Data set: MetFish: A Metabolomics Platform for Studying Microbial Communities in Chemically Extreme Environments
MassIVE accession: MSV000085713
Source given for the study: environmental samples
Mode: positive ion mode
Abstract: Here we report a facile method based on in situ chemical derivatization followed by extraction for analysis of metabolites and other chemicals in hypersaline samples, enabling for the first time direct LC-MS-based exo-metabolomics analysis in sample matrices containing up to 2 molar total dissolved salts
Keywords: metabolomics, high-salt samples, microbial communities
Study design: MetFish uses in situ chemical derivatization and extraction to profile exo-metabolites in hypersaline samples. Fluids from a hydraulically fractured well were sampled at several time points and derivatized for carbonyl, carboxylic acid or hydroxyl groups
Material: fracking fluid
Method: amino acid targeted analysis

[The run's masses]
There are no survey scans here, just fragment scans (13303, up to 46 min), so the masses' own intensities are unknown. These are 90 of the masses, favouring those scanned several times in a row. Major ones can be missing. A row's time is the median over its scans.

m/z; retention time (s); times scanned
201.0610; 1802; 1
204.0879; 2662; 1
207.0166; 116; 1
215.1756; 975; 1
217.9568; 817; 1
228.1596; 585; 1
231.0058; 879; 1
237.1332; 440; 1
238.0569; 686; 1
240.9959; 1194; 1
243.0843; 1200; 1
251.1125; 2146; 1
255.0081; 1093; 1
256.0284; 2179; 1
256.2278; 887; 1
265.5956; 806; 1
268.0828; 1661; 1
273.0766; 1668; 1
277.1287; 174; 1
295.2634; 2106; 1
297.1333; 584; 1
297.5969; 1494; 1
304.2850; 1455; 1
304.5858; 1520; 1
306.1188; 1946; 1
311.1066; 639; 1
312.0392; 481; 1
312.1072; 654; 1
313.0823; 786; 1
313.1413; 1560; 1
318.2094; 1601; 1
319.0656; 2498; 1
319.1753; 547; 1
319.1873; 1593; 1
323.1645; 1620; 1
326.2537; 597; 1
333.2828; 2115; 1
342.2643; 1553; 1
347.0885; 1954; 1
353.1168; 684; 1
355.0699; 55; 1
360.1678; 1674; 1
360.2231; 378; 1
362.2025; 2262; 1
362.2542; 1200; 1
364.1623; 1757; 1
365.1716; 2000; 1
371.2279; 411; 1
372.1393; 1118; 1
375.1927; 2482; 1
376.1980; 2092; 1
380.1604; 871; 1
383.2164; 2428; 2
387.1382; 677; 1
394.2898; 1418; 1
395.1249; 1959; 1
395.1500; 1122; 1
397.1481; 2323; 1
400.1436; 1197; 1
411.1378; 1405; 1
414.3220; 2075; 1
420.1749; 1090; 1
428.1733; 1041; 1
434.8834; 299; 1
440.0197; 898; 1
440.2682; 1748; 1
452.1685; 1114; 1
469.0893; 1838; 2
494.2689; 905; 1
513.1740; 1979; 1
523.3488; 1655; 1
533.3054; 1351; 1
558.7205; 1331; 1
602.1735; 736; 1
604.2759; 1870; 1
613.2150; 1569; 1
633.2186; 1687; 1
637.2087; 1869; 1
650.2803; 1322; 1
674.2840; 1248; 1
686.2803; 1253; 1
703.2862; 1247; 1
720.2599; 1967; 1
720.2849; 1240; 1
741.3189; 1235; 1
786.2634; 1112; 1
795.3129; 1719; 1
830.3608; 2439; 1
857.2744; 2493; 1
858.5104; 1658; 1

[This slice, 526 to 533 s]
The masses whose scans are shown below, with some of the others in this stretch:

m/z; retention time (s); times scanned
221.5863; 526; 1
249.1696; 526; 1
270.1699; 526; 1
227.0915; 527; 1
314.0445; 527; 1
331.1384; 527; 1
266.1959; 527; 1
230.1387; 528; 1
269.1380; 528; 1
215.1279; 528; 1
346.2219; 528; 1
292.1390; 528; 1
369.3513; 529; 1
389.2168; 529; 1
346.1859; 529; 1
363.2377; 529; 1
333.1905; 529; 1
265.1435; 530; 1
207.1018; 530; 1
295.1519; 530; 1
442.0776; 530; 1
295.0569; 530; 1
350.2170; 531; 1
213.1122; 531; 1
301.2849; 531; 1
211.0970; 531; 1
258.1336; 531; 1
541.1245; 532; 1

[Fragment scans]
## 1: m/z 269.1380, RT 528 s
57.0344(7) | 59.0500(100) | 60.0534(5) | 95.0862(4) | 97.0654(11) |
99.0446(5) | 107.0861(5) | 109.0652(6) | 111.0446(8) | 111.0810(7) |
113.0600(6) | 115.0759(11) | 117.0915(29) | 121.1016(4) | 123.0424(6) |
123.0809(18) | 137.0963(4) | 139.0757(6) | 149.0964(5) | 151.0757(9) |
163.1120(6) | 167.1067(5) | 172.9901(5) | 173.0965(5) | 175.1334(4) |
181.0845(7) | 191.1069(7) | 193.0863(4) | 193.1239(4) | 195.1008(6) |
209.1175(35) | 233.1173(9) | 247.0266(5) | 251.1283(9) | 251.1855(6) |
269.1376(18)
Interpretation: Tentative composition C14H21O5+. Confidence 0.54.
Peak formulas, by exact mass:
  269.1376 C14H21O5+ precursor
  251.1283 C14H19O4+ (H2O lost)
  209.1175 C12H17O3+ (C2H4O2 lost)
  193.0863 C11H13O3+ (C3H8O2 lost)
  191.1069 C12H15O2+ (C2H6O3 lost)
  173.0965 C12H13O+
  167.1067 C10H15O2+
  163.1120 C11H15O+
  151.0757 C9H11O2+
  149.0964 C10H13O+
  139.0757 C8H11O2+
  137.0963 C9H13O+
  123.0809 C8H11O+
  121.1016 C9H13+
  117.0915 C6H13O2+
  115.0759 C6H11O2+
  113.0600 C6H9O2+
  111.0810 C7H11O+
  111.0446 C6H7O2+
  109.0652 C7H9O+
  107.0861 C8H11+
  99.0446 C5H7O2+
  97.0654 C6H9O+
  95.0862 C7H11+
  59.0500 C3H7O+
  57.0344 C3H5O+

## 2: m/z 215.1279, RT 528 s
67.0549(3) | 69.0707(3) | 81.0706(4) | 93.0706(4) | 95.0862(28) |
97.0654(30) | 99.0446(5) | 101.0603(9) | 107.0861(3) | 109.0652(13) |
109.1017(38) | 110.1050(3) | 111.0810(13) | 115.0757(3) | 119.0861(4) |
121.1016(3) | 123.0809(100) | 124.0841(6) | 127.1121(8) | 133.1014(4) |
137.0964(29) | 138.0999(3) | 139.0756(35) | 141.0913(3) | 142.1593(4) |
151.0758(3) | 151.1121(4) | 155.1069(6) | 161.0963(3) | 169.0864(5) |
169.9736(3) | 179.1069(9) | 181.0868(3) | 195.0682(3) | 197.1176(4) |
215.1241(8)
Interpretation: The ion is C11H19O4+. Confidence 0.96.
Peak formulas, by exact mass:
  197.1176 C11H17O3+ (H2O lost)
  179.1069 C11H15O2+ (2 H2O lost)
  169.0864 C9H13O3+ (C2H6O lost)
  155.1069 C9H15O2+ (C2H4O2 lost)
  139.0756 C8H11O2+ (C3H8O2 lost)
  137.0964 C9H13O+ (C2H6O3 lost)
  127.1121 C8H15O+ (C3H4O3 lost)
  123.0809 C8H11O+ (C3H8O3 lost)
  119.0861 C9H11+
  111.0810 C7H11O+
  109.1017 C8H13+
  109.0652 C7H9O+
  101.0603 C5H9O2+
  99.0446 C5H7O2+
  97.0654 C6H9O+
  95.0862 C7H11+

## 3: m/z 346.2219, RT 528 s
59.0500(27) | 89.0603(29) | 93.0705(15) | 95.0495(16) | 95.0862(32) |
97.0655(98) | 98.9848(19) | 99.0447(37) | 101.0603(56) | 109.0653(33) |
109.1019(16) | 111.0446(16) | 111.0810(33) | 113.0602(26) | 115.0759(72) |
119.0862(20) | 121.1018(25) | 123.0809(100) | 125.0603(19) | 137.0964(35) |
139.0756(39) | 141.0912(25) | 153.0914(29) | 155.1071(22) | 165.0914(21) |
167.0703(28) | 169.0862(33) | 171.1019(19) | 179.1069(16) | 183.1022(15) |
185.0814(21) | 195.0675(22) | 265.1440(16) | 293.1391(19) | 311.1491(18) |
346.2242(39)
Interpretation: Fragments with one fitting formula: 125.0603 C7H9O2+, 123.0809 C8H11O+, 121.1018 C9H13+, 119.0862 C9H11+, 115.0759 C6H11O2+, 113.0602 C6H9O2+, 111.0810 C7H11O+, 111.0446 C6H7O2+, 109.1019 C8H13+, 109.0653 C7H9O+, 101.0603 C5H9O2+, 99.0447 C5H7O2+, 97.0655 C6H9O+, 95.0862 C7H11+, 95.0495 C6H7O+, 93.0705 C7H9+, 89.0603 C4H9O2+, 59.0500 C3H7O+. Possible markers: 89.0603 (polyethylene glycol unit). Candidate ion formulas, none certain: C17H32NO6+, score 0.43. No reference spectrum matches.

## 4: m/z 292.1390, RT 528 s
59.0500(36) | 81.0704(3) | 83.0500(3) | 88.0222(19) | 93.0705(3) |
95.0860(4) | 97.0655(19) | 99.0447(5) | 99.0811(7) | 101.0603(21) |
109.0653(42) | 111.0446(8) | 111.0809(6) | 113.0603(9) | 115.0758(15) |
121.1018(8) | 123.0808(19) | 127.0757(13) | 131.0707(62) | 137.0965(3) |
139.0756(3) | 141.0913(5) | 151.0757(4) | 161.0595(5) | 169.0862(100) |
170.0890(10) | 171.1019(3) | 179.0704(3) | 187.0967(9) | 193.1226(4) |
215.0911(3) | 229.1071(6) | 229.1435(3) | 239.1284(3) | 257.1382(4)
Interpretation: C12H22NO7+; most likely C12H18O7 as [M+NH4]+. No structure assigned. Confidence 0.94.
Peak formulas, by exact mass:
  187.0967 C9H15O4+
  169.0862 C9H13O3+
  141.0913 C8H13O2+
  131.0707 C6H11O3+
  127.0757 C7H11O2+
  123.0808 C8H11O+
  121.1018 C9H13+
  115.0758 C6H11O2+
  113.0603 C6H9O2+
  111.0809 C7H11O+
  111.0446 C6H7O2+
  109.0653 C7H9O+
  101.0603 C5H9O2+
  99.0811 C6H11O+
  99.0447 C5H7O2+
  97.0655 C6H9O+
  95.0860 C7H11+
  59.0500 C3H7O+

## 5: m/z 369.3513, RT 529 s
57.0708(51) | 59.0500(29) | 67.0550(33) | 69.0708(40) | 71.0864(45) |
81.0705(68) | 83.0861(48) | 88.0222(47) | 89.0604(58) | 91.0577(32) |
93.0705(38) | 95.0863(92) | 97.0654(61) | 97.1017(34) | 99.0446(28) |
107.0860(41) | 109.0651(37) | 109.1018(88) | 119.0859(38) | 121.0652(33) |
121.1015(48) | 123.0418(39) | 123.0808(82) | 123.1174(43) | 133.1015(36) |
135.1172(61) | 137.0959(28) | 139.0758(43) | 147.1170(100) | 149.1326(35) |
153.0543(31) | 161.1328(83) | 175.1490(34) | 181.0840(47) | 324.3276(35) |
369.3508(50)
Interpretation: The ion is C27H45+. Confidence 0.98.
Peak formulas, by exact mass:
  369.3508 C27H45+ precursor
  175.1490 C13H19+
  161.1328 C12H17+
  149.1326 C11H17+
  147.1170 C11H15+
  135.1172 C10H15+
  133.1015 C10H13+
  123.1174 C9H15+
  121.1015 C9H13+
  119.0859 C9H11+
  109.1018 C8H13+
  107.0860 C8H11+
  97.1017 C7H13+
  95.0863 C7H11+
  93.0705 C7H9+
  83.0861 C6H11+
  81.0705 C6H9+
  71.0864 C5H11+
  69.0708 C5H9+
  67.0550 C5H7+
  57.0708 C4H9+

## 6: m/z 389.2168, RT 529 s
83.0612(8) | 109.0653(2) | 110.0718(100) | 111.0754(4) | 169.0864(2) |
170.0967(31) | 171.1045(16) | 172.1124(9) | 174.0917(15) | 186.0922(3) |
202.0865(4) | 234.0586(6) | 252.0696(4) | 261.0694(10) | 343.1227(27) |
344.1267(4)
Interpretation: Tentative composition C19H33O8+. Another ion of the same compound would help confirm this.

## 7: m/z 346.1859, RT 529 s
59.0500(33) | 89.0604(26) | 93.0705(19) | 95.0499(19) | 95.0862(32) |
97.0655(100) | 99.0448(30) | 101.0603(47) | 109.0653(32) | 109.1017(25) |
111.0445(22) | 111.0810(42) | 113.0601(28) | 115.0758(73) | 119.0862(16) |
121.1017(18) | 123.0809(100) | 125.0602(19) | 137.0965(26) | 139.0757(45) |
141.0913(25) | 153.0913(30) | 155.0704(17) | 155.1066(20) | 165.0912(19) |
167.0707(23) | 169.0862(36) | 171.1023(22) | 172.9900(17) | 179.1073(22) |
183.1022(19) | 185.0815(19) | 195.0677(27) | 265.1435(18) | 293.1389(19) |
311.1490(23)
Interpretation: C16H28NO7+; most likely C16H24O7 as [M+NH4]+. No structure assigned. Confidence 0.95.
Peak formulas, by exact mass:
  293.1389 C16H21O5+ (2 H2O + NH3 lost)
  185.0815 C9H13O4+
  183.1022 C10H15O3+
  179.1073 C11H15O2+
  169.0862 C9H13O3+
  167.0707 C9H11O3+
  165.0912 C10H13O2+
  155.1066 C9H15O2+
  155.0704 C8H11O3+
  153.0913 C9H13O2+
  141.0913 C8H13O2+
  139.0757 C8H11O2+
  137.0965 C9H13O+
  125.0602 C7H9O2+
  123.0809 C8H11O+
  121.1017 C9H13+
  119.0862 C9H11+
  115.0758 C6H11O2+
  113.0601 C6H9O2+
  111.0810 C7H11O+
  111.0445 C6H7O2+
  109.1017 C8H13+
  109.0653 C7H9O+
  101.0603 C5H9O2+
  99.0448 C5H7O2+
  97.0655 C6H9O+
  95.0862 C7H11+
  95.0499 C6H7O+
  93.0705 C7H9+
  89.0604 C4H9O2+
  59.0500 C3H7O+

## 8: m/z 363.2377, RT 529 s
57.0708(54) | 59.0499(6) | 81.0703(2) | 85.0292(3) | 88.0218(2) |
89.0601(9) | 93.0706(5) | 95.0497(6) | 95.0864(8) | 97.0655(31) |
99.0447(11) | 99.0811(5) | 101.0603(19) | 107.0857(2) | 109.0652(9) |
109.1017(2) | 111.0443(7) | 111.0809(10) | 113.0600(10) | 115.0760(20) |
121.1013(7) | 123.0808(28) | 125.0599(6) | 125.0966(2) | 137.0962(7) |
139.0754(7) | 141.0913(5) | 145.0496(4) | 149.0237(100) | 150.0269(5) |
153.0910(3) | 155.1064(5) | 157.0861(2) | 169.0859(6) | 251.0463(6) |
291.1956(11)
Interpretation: Fragments with one fitting formula: 123.0808 C8H11O+, 121.1013 C9H13+, 115.0760 C6H11O2+, 111.0809 C7H11O+, 109.0652 C7H9O+, 101.0603 C5H9O2+, 99.0447 C5H7O2+, 97.0655 C6H9O+, 95.0864 C7H11+, 95.0497 C6H7O+, 89.0601 C4H9O2+, 59.0499 C3H7O+, 57.0708 C4H9+. No confident formula. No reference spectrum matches.

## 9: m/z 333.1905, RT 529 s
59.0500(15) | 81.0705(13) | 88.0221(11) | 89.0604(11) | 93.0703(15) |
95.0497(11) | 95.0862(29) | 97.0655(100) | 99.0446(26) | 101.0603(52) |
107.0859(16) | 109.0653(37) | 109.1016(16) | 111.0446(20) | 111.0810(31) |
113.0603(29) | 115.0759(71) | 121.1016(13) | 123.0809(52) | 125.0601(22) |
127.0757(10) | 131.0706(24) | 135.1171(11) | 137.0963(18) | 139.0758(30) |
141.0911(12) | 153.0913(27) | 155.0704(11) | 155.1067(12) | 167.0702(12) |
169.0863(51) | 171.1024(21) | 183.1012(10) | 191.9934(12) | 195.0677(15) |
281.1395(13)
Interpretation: Tentative composition C16H29O7+. Another ion of the same compound would help confirm this. Confidence 0.78.
Peak formulas, by exact mass:
  281.1395 C15H21O5+
  169.0863 C9H13O3+
  167.0702 C9H11O3+
  155.1067 C9H15O2+
  155.0704 C8H11O3+
  153.0913 C9H13O2+
  141.0911 C8H13O2+
  139.0758 C8H11O2+
  137.0963 C9H13O+
  135.1171 C10H15+
  131.0706 C6H11O3+
  127.0757 C7H11O2+
  125.0601 C7H9O2+
  123.0809 C8H11O+
  121.1016 C9H13+
  115.0759 C6H11O2+
  113.0603 C6H9O2+
  111.0810 C7H11O+
  111.0446 C6H7O2+
  109.1016 C8H13+
  109.0653 C7H9O+
  107.0859 C8H11+
  101.0603 C5H9O2+
  99.0446 C5H7O2+
  97.0655 C6H9O+
  95.0862 C7H11+
  95.0497 C6H7O+
  93.0703 C7H9+
  89.0604 C4H9O2+
  81.0705 C6H9+
  59.0500 C3H7O+

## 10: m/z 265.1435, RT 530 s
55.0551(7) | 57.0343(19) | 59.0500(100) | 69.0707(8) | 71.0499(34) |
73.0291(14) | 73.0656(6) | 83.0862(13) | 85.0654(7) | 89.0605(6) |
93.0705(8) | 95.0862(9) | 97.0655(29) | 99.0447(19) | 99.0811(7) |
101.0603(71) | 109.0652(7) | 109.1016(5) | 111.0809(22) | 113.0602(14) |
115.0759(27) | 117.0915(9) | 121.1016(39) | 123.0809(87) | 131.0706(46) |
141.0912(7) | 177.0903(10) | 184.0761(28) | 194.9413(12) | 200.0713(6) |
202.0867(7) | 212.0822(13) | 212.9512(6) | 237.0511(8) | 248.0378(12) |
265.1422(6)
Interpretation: The ion is C15H21O4+. Confidence 1.00.
Peak formulas, by exact mass:
  265.1422 C15H21O4+ precursor
  141.0912 C8H13O2+
  131.0706 C6H11O3+
  123.0809 C8H11O+
  121.1016 C9H13+
  117.0915 C6H13O2+
  115.0759 C6H11O2+
  113.0602 C6H9O2+
  111.0809 C7H11O+
  109.1016 C8H13+
  109.0652 C7H9O+
  101.0603 C5H9O2+
  99.0811 C6H11O+
  99.0447 C5H7O2+
  97.0655 C6H9O+
  95.0862 C7H11+
  93.0705 C7H9+
  85.0654 C5H9O+
  83.0862 C6H11+
  73.0656 C4H9O+
  73.0291 C3H5O2+
  71.0499 C4H7O+
  69.0707 C5H9+
  59.0500 C3H7O+
  57.0343 C3H5O+
  55.0551 C4H7+

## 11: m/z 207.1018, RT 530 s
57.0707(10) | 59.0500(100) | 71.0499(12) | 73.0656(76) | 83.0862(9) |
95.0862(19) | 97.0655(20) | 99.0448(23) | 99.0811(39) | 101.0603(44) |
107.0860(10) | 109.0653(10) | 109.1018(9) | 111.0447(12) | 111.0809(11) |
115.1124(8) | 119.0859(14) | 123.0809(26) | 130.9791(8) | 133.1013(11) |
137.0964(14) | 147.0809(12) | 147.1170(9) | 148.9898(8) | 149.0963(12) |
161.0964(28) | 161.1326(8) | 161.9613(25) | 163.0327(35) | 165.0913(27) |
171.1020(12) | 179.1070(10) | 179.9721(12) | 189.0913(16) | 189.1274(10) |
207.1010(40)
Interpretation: The ion is C12H15O3+. Confidence 0.99.
Peak formulas, by exact mass:
  207.1010 C12H15O3+ precursor
  189.0913 C12H13O2+ (H2O lost)
  179.1070 C11H15O2+ (CO lost)
  165.0913 C10H13O2+ (C2H2O lost)
  161.0964 C11H13O+ (CH2O2 lost)
  149.0963 C10H13O+ (C2H2O2 lost)
  147.0809 C10H11O+ (C2H4O2 lost)
  137.0964 C9H13O+ (C3H2O2 lost)
  133.1013 C10H13+ (C2H2O3 lost)
  123.0809 C8H11O+ (C4H4O2 lost)
  119.0859 C9H11+ (C3H4O3 lost)
  111.0809 C7H11O+ (C5H4O2 lost)
  111.0447 C6H7O2+ (C6H8O lost)
  109.1018 C8H13+ (C4H2O3 lost)
  109.0653 C7H9O+ (C5H6O2 lost)
  107.0860 C8H11+
  101.0603 C5H9O2+
  99.0811 C6H11O+
  99.0448 C5H7O2+
  97.0655 C6H9O+
  95.0862 C7H11+
  83.0862 C6H11+
  73.0656 C4H9O+
  71.0499 C4H7O+
  59.0500 C3H7O+
  57.0707 C4H9+

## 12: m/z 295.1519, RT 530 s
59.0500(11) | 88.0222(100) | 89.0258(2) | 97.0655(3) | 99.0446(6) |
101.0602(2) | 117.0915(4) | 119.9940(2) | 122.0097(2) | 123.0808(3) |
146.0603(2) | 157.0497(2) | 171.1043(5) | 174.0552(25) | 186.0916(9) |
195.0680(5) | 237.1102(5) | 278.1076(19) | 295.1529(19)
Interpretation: Fragments with one fitting formula: 99.0446 C5H7O2+, 59.0500 C3H7O+. No confident formula. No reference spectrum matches.

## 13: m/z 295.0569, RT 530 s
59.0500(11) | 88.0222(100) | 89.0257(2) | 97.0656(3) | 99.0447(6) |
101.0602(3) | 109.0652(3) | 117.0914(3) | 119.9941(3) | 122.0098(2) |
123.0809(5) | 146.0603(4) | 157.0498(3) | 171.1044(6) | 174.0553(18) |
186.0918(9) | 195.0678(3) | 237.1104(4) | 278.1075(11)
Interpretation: C13H15N2O2S2+; most likely C13H14N2O2S2 as [M+H]+. No structure assigned. Confidence 0.92.
Peak formulas, by exact mass:
  186.0918 C12H12NO+
  174.0553 C10H8NO2+
  123.0809 C8H11O+
  99.0447 C5H7O2+
  88.0222 C3H6NS+
  59.0500 C3H7O+

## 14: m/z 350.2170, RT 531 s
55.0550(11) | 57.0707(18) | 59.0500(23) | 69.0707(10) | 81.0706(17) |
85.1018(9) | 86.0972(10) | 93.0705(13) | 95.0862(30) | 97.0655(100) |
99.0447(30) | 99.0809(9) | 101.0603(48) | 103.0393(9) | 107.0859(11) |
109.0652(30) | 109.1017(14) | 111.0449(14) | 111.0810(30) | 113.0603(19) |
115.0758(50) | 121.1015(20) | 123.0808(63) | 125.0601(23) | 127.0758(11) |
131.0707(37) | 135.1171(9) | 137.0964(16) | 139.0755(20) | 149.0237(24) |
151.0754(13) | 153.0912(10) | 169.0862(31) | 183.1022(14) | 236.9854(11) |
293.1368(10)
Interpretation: C16H32NO7+; most likely C16H28O7 as [M+NH4]+. No structure assigned. Confidence 0.95.
Peak formulas, by exact mass:
  183.1022 C10H15O3+
  169.0862 C9H13O3+
  153.0912 C9H13O2+
  151.0754 C9H11O2+
  149.0237 C8H5O3+
  139.0755 C8H11O2+
  137.0964 C9H13O+
  135.1171 C10H15+
  131.0707 C6H11O3+
  127.0758 C7H11O2+
  125.0601 C7H9O2+
  123.0808 C8H11O+
  121.1015 C9H13+
  115.0758 C6H11O2+
  113.0603 C6H9O2+
  111.0810 C7H11O+
  111.0449 C6H7O2+
  109.1017 C8H13+
  109.0652 C7H9O+
  107.0859 C8H11+
  103.0393 C4H7O3+
  101.0603 C5H9O2+
  99.0809 C6H11O+
  99.0447 C5H7O2+
  97.0655 C6H9O+
  95.0862 C7H11+
  93.0705 C7H9+
  85.1018 C6H13+
  81.0706 C6H9+
  69.0707 C5H9+
  59.0500 C3H7O+
  57.0707 C4H9+
  55.0550 C4H7+

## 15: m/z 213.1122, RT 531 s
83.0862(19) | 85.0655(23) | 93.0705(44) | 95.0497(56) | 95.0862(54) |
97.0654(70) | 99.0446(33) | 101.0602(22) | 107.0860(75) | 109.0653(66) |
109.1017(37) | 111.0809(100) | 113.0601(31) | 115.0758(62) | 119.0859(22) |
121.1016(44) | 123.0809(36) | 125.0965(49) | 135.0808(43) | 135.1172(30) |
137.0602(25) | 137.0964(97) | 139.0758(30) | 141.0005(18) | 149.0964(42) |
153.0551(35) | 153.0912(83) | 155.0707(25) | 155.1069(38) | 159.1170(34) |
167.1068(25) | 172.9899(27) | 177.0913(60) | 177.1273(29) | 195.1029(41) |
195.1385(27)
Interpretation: The ion is C11H17O4+. Confidence 1.00.
Peak formulas, by exact mass:
  195.1029 C11H15O3+ (H2O lost)
  177.0913 C11H13O2+ (2 H2O lost)
  167.1068 C10H15O2+ (CH2O2 lost)
  155.1069 C9H15O2+ (C2H2O2 lost)
  155.0707 C8H11O3+ (C3H6O lost)
  153.0912 C9H13O2+ (C2H4O2 lost)
  153.0551 C8H9O3+ (C3H8O lost)
  149.0964 C10H13O+ (CH2O2 + H2O lost)
  139.0758 C8H11O2+ (C3H6O2 lost)
  137.0964 C9H13O+ (C2H4O3 lost)
  137.0602 C8H9O2+ (C3H8O2 lost)
  135.1172 C10H15+ (CH2O4 lost)
  135.0808 C9H11O+ (C2H6O3 lost)
  125.0965 C8H13O+ (C3H4O3 lost)
  123.0809 C8H11O+ (C3H6O3 lost)
  121.1016 C9H13+ (C2H4O4 lost)
  119.0859 C9H11+ (C2H6O4 lost)
  115.0758 C6H11O2+ (C5H6O2 lost)
  113.0601 C6H9O2+
  111.0809 C7H11O+
  109.1017 C8H13+
  109.0653 C7H9O+
  107.0860 C8H11+
  101.0602 C5H9O2+
  99.0446 C5H7O2+
  97.0654 C6H9O+
  95.0862 C7H11+
  95.0497 C6H7O+
  93.0705 C7H9+
  85.0655 C5H9O+
  83.0862 C6H11+

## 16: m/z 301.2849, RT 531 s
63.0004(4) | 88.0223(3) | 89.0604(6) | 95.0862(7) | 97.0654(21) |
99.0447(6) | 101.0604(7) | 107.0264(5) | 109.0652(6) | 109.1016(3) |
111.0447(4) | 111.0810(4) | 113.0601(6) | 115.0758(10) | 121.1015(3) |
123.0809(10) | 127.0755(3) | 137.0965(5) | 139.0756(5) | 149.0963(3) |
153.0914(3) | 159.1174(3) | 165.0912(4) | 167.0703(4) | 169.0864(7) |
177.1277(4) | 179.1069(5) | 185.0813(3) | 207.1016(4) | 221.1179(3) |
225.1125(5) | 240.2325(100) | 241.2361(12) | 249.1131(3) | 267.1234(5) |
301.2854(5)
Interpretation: Tentative composition C17H37N2O2+. Confidence 0.57.
Peak formulas, by exact mass:
  301.2854 C17H37N2O2+ precursor
  240.2325 C15H30NO+ (C2H7NO lost)
  139.0756 C8H11O2+
  137.0965 C9H13O+
  123.0809 C8H11O+
  115.0758 C6H11O2+
  113.0601 C6H9O2+
  111.0810 C7H11O+
  111.0447 C6H7O2+
  109.0652 C7H9O+
  101.0604 C5H9O2+
  99.0447 C5H7O2+
  97.0654 C6H9O+
  95.0862 C7H11+

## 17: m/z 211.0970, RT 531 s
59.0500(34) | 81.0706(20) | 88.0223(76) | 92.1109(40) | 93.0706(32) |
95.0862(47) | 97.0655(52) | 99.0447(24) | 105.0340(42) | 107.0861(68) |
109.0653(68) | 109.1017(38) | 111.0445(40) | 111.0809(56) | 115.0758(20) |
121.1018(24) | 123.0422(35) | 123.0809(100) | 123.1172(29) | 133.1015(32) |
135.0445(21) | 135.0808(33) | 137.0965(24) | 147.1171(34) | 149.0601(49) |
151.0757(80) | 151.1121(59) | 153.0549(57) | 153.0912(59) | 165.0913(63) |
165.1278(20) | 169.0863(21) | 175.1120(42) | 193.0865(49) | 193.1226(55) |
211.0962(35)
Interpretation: C11H15O4+; most likely C11H14O4 as [M+H]+. No structure assigned. Confidence 1.00.
Possible structures for C11H14O4 [M+H]+ (probability):
  COc1ccc(CCC(=O)O)cc1OC, p=0.12
  other, p=0.88
Peak formulas, by exact mass:
  211.0962 C11H15O4+ precursor
  193.0865 C11H13O3+ (H2O lost)
  169.0863 C9H13O3+ (C2H2O lost)
  165.0913 C10H13O2+ (CH2O2 lost)
  153.0912 C9H13O2+ (C2H2O2 lost)
  153.0549 C8H9O3+ (C3H6O lost)
  151.0757 C9H11O2+ (C2H4O2 lost)
  149.0601 C9H9O2+ (C2H6O2 lost)
  137.0965 C9H13O+ (C2H2O3 lost)
  135.0808 C9H11O+ (C2H4O3 lost)
  135.0445 C8H7O2+ (C3H8O2 lost)
  133.1015 C10H13+ (CH2O4 lost)
  123.1172 C9H15+ (C2O4 lost)
  123.0809 C8H11O+ (C3H4O3 lost)
  121.1018 C9H13+ (C2H2O4 lost)
  115.0758 C6H11O2+ (C5H4O2 lost)
  111.0809 C7H11O+
  111.0445 C6H7O2+
  109.1017 C8H13+
  109.0653 C7H9O+
  107.0861 C8H11+
  105.0340 C7H5O+
  99.0447 C5H7O2+
  97.0655 C6H9O+
  95.0862 C7H11+
  93.0706 C7H9+
  81.0706 C6H9+
  59.0500 C3H7O+

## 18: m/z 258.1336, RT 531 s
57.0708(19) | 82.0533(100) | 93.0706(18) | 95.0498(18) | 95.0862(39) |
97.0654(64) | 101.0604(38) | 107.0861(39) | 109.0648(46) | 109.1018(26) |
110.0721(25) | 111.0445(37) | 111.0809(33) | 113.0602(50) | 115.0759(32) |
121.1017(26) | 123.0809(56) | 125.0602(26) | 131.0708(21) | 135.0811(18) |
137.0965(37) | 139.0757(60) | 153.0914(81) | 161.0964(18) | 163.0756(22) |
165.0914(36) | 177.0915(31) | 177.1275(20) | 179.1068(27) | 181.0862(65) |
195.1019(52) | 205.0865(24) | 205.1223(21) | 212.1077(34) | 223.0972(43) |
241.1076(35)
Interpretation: Tentative composition C12H20NO5+. Confidence 0.54.
Peak formulas, by exact mass:
  241.1076 C12H17O5+ (NH3 lost)
  223.0972 C12H15O4+ (H2O + NH3 lost)
  205.0865 C12H13O3+ (2 H2O + NH3 lost)
  195.1019 C11H15O3+ (CH5NO2 lost)
  181.0862 C10H13O3+ (C2H7NO2 lost)
  179.1068 C11H15O2+ (CH5NO3 lost)
  177.0915 C11H13O2+
  165.0914 C10H13O2+ (C2H7NO3 lost)
  163.0756 C10H11O2+
  161.0964 C11H13O+
  153.0914 C9H13O2+
  139.0757 C8H11O2+
  137.0965 C9H13O+
  135.0811 C9H11O+
  131.0708 C6H11O3+
  125.0602 C7H9O2+
  123.0809 C8H11O+
  121.1017 C9H13+
  115.0759 C6H11O2+
  113.0602 C6H9O2+
  111.0809 C7H11O+
  111.0445 C6H7O2+
  109.1018 C8H13+
  109.0648 C7H9O+
  107.0861 C8H11+
  101.0604 C5H9O2+
  97.0654 C6H9O+
  95.0862 C7H11+
  95.0498 C6H7O+
  93.0706 C7H9+
  57.0708 C4H9+

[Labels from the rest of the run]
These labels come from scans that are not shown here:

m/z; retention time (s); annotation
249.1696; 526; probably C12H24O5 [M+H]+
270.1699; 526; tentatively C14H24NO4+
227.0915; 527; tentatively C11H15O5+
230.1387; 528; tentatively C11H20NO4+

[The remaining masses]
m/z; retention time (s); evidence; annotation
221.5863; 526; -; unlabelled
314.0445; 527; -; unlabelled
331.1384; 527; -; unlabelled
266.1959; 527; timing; probably [M+NH4]+ of the molecule that gives 249.1696 (C12H24O5)
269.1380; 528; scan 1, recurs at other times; tentatively C14H21O5+ (perhaps background, or a peak's tail)
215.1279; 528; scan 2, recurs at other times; C11H19O4+ (perhaps background, or a peak's tail)
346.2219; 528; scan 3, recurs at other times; unlabelled (perhaps background, or a peak's tail)
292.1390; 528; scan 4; probably C12H18O7 [M+NH4]+
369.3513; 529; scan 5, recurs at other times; C27H45+ (perhaps background, or a peak's tail)
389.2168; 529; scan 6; tentatively C19H33O8+
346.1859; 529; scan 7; probably C16H24O7 [M+NH4]+
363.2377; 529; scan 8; unlabelled
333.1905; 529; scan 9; tentatively C16H29O7+
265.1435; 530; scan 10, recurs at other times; C15H21O4+ (perhaps background, or a peak's tail)
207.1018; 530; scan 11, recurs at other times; C12H15O3+ (perhaps background, or a peak's tail)
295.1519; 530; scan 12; unlabelled
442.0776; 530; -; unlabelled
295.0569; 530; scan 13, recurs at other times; probably C13H14N2O2S2 [M+H]+ (perhaps background, or a peak's tail)
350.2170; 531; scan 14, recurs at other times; probably C16H28O7 [M+NH4]+ (perhaps background, or a peak's tail)
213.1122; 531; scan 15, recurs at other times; C11H17O4+ (perhaps background, or a peak's tail)
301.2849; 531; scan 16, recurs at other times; tentatively C17H37N2O2+ (perhaps background, or a peak's tail)
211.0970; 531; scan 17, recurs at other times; probably C11H14O4 [M+H]+ (perhaps background, or a peak's tail)
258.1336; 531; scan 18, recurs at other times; tentatively C12H20NO5+ (perhaps background, or a peak's tail)
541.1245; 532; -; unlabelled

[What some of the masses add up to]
- At 526 s, 2 masses probably come from one molecule, C12H24O5: 249.1696 [M+H]+ and 266.1959 [M+NH4]+.